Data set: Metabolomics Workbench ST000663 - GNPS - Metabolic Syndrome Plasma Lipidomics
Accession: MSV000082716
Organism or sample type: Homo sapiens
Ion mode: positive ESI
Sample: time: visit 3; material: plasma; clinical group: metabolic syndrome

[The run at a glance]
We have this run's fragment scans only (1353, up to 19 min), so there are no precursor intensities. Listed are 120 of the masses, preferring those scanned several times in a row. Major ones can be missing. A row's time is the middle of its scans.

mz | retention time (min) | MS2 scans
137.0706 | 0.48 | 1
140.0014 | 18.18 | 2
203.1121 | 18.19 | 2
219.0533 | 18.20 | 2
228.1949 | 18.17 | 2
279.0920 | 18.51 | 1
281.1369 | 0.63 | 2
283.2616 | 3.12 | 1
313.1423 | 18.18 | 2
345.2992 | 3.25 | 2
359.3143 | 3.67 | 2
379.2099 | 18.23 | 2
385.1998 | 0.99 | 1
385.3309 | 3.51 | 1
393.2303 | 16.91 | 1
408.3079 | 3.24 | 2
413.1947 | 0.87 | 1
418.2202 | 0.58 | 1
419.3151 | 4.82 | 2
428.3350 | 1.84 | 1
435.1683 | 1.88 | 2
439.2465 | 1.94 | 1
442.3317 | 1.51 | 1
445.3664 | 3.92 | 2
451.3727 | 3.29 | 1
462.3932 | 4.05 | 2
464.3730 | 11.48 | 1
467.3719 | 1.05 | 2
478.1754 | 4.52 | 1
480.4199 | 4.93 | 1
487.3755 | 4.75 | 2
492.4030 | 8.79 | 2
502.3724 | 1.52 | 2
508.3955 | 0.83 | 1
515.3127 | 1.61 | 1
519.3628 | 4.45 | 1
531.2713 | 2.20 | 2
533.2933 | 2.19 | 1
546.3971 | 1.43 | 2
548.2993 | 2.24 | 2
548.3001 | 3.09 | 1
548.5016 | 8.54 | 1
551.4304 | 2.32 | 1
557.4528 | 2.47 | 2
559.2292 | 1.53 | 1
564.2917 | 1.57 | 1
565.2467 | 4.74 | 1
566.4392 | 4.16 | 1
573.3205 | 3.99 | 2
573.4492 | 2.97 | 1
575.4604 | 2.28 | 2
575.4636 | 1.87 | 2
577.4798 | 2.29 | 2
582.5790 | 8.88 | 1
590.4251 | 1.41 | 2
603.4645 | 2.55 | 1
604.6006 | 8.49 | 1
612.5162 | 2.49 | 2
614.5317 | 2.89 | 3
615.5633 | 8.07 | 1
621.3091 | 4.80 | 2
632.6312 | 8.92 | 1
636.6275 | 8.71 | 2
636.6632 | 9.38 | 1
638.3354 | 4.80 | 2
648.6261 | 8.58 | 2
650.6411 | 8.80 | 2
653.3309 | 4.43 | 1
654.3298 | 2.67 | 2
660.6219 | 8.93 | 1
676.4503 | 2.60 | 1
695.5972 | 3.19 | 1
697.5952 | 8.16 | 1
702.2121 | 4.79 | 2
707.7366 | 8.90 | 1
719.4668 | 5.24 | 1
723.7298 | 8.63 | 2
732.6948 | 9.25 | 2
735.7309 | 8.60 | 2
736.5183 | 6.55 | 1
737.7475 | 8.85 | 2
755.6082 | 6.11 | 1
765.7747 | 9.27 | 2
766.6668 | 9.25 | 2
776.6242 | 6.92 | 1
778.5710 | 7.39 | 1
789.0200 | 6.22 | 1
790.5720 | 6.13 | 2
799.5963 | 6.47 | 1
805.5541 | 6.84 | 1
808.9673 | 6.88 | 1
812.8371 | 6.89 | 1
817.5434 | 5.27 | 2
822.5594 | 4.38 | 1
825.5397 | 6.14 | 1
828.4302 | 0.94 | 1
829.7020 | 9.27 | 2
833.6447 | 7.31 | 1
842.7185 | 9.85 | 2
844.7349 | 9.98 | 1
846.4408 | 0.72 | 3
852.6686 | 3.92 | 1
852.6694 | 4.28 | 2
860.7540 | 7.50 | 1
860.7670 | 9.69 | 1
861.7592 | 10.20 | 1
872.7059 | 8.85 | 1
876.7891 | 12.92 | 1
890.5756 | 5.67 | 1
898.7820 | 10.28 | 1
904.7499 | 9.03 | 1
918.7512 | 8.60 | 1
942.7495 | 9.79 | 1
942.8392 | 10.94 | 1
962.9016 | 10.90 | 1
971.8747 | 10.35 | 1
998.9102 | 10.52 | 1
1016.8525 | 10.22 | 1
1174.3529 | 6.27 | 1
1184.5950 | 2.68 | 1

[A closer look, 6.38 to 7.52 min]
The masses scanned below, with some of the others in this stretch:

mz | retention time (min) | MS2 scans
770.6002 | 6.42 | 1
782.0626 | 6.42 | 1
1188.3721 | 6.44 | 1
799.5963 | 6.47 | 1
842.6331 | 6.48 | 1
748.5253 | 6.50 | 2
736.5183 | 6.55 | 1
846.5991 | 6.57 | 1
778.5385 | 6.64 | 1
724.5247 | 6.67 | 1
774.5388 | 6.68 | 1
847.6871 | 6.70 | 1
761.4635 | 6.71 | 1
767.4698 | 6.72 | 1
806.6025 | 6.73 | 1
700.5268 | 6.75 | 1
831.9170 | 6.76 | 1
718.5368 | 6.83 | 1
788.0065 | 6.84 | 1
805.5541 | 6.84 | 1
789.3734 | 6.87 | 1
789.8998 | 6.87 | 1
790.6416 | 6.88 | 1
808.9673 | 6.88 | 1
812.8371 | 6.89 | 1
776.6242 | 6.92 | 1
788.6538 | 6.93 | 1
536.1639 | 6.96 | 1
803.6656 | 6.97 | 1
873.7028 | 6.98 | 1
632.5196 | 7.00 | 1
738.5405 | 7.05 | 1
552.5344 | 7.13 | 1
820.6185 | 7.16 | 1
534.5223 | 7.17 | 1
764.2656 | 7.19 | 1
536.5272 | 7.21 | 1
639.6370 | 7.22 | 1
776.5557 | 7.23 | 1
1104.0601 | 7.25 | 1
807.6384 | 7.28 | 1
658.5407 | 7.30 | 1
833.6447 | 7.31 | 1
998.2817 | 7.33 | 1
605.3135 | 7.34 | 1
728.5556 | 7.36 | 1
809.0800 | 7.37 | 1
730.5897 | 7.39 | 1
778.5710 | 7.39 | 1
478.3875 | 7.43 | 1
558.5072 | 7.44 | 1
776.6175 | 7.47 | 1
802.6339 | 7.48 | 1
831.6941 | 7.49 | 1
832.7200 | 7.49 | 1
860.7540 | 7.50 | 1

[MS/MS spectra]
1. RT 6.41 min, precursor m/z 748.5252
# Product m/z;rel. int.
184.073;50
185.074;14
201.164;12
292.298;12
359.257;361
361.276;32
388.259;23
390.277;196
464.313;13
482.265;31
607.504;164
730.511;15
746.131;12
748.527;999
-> Peaks explained: 482.265 C25H41NO6P+, 390.277 C20H41NO4P+, 359.257 C23H35O3+, 184.073 C5H15NO4P+. Composition C43H75NO7P+; not identified further. (p = 1.00) Class: Glycerophospholipids.

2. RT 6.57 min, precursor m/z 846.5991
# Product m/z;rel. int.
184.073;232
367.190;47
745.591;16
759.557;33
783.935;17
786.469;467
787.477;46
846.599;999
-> Ion formula probably C49H85NO8P+. A better scan would help confirm this.

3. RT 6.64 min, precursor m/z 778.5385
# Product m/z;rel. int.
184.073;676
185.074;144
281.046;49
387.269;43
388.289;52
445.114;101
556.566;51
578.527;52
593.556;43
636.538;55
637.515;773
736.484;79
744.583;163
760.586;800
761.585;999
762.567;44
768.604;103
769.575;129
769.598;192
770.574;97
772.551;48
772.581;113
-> Ion formula probably C44H77NO8P+. A better scan would help confirm this.

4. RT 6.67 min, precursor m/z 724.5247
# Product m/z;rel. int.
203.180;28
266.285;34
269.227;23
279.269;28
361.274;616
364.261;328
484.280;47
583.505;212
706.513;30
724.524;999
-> Assigned ions: 583.505 C39H67O3+, 364.261 C18H39NO4P+, 361.274 C23H37O3+. A weak lead: PE O-36:5, C41H74NO7P, [M+H]+. (p = 0.59)

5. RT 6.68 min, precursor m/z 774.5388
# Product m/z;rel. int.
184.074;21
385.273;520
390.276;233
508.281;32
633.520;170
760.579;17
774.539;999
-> C45H77NO7P+; most likely C45H76NO7P as [M+H]+. No structure assigned. (p = 1.00)

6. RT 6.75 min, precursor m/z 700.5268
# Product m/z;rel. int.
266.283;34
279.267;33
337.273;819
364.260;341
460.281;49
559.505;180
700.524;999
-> A weak lead: PE O-34:3, C39H74NO7P, [M+H]+. (p = 0.58)

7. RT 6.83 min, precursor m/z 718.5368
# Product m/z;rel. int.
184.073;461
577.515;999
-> Composition C39H77NO8P+; not identified further. A better scan would help confirm this.

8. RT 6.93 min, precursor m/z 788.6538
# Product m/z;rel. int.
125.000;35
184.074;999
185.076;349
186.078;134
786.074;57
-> Level 3: PC O-37:1 | C45H90NO7P | [M+H]+.

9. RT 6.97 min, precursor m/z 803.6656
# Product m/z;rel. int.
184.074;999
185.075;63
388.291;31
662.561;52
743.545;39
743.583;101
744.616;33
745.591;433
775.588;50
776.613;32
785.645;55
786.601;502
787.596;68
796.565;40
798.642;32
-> C45H92N2O7P+; most likely C45H91N2O7P as [M+H]+. No structure assigned. (p = 0.73)

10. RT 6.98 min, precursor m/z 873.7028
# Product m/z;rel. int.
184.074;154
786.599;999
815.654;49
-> Ion formula probably C49H98N2O8P+.

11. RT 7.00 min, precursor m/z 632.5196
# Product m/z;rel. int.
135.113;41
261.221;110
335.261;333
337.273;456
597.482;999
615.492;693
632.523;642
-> Ion formula probably C39H70NO5+. A better scan would help confirm this.

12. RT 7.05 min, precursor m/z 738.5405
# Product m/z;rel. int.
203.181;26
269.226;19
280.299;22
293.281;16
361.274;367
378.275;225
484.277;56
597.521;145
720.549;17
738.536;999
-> Assigned product ions: 378.275 C19H41NO4P+, 361.274 C23H37O3+. Level 3: related to PE O-36:5, with +CH2 (+14.0157 Da). Likely C42H76NO7P, observed as [M+H]+. Likely change: one more CH2 (methylated form or homolog). Treat the relationship as a lead only.

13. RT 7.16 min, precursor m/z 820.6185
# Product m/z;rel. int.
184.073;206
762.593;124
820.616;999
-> C48H87NO7P+; most likely C48H86NO7P as [M+H]+. No structure assigned. (p = 0.83) Class: Glycerophospholipids.

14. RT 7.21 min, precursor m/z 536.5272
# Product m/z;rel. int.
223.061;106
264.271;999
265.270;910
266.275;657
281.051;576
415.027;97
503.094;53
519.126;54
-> Ion formula probably C35H68NO2+. The selected precursor is its M+2 isotope peak.

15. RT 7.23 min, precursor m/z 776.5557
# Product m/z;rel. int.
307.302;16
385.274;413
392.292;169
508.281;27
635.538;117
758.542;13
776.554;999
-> A weak lead: PE O-40:7, C45H78NO7P, [M+H]+. (p = 0.51)

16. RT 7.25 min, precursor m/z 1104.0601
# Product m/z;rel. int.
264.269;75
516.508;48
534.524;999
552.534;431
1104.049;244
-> Ion formula probably C70H139N2O6+. Some main peaks are unassigned, so the spectrum may be mixed.

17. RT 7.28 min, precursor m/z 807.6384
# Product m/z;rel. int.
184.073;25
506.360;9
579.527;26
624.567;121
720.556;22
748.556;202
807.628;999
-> Composition C45H89N2NaO6P+; not identified further.

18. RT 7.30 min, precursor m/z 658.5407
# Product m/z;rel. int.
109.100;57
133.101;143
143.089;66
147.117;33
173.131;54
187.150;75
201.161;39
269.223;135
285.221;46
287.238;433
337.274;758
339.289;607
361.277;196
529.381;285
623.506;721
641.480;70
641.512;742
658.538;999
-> Fragment formulas: 641.512 C41H69O5+, 623.506 C41H67O4+, 339.289 C21H39O3+, 337.274 C21H37O3+, 287.238 C20H31O+, 133.101 C10H13+. Composition C41H72NO5+; not identified further. (p = 1.00) Class: Glycerolipids.

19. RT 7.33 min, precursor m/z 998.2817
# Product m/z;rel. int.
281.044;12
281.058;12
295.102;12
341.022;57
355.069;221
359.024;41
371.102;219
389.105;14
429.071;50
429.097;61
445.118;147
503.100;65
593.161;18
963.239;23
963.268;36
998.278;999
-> Reads as siloxane background ion. (p = 0.95)

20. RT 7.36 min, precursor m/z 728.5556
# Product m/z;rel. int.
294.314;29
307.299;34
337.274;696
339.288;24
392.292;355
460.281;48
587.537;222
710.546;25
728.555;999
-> Fragments: 587.537 C39H71O3+, 460.281 C23H43NO6P+, 392.292 C20H43NO4P+, 337.274 C21H37O3+, 307.299 C21H39O+, 294.314 C20H40N+. A weak lead: PE O-36:3, C41H78NO7P, [M+H]+. (p = 0.52)

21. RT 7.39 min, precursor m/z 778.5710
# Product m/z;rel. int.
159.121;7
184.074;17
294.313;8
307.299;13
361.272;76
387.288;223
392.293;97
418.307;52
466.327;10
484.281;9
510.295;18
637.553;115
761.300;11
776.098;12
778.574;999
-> Fragments: 418.307 C22H45NO4P+, 387.288 C25H39O3+, 361.272 C23H37O3+. Composition C45H81NO7P+; not identified further. (p = 1.00)

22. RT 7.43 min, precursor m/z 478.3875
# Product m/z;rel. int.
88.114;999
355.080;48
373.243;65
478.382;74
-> Ion formula probably C29H52NO4+. Some main peaks are unassigned, so the spectrum may be mixed.

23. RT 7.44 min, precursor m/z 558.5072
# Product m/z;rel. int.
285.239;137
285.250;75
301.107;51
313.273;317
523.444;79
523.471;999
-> Ion formula probably C33H68NO5+.

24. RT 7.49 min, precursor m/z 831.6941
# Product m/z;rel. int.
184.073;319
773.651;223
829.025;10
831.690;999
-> C47H96N2O7P+; most likely C47H95N2O7P as [M+H]+. No structure assigned. A better scan would help confirm this. (p = 0.73)

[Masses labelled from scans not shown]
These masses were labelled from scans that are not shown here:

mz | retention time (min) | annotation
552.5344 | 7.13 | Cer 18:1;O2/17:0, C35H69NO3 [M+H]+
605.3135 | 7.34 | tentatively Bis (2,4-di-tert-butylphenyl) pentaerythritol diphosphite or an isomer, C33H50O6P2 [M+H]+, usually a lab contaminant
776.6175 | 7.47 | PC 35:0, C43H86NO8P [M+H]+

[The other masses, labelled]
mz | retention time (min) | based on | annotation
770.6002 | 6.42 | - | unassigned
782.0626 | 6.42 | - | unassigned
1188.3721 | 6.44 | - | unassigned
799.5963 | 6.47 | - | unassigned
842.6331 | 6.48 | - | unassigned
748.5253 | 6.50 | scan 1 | C43H75NO7P+
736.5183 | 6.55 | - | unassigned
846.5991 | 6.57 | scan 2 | tentatively C49H85NO8P+
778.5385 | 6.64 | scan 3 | tentatively C44H77NO8P+
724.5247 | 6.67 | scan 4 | tentatively PE O-36:5, C41H74NO7P [M+H]+
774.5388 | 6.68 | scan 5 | probably C45H76NO7P [M+H]+
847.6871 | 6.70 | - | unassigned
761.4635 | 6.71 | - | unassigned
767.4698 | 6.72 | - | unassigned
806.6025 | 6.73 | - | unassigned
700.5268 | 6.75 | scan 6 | tentatively PE O-34:3, C39H74NO7P [M+H]+
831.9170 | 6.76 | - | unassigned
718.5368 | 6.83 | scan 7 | probably C39H77NO8P+
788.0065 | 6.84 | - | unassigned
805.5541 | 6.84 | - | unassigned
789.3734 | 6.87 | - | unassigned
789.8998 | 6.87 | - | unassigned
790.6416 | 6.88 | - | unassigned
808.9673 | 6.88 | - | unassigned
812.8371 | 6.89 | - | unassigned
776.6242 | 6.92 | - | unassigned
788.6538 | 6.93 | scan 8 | PC O-37:1, C45H90NO7P [M+H]+
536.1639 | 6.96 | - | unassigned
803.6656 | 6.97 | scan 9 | probably C45H91N2O7P [M+H]+
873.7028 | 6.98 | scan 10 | tentatively C49H98N2O8P+
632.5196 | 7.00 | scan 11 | tentatively C39H70NO5+
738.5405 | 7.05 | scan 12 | probably C42H76NO7P [M+H]+
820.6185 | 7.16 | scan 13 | probably C48H86NO7P [M+H]+
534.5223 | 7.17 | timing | probably [M+H-H2O]+ of the molecule that gives 552.5344 (Cer 18:1;O2/17:0)
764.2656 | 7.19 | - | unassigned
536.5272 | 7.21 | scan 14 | perhaps an isotope peak of C35H68NO2+
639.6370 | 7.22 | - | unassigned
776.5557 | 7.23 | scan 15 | tentatively PE O-40:7, C45H78NO7P [M+H]+
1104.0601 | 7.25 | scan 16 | tentatively C70H139N2O6+ (the spectrum may be mixed)
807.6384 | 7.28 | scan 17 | probably C45H89N2NaO6P+
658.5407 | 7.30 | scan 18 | C41H72NO5+
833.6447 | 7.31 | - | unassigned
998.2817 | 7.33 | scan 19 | probably a siloxane background ion
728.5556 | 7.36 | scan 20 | tentatively PE O-36:3, C41H78NO7P [M+H]+
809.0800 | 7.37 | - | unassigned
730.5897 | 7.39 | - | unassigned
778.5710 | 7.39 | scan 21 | C45H81NO7P+
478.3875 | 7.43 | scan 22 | tentatively C29H52NO4+ (the spectrum may be mixed)
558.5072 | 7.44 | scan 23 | tentatively C33H68NO5+
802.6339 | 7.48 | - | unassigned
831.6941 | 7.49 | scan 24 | probably C47H95N2O7P [M+H]+
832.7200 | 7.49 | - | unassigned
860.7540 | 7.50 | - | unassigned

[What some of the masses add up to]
- At 7.13 min, 2 masses probably come from one molecule, Cer 18:1;O2/17:0 (C35H69NO3): 552.5344 [M+H]+ and 534.5223 [M+H-H2O]+.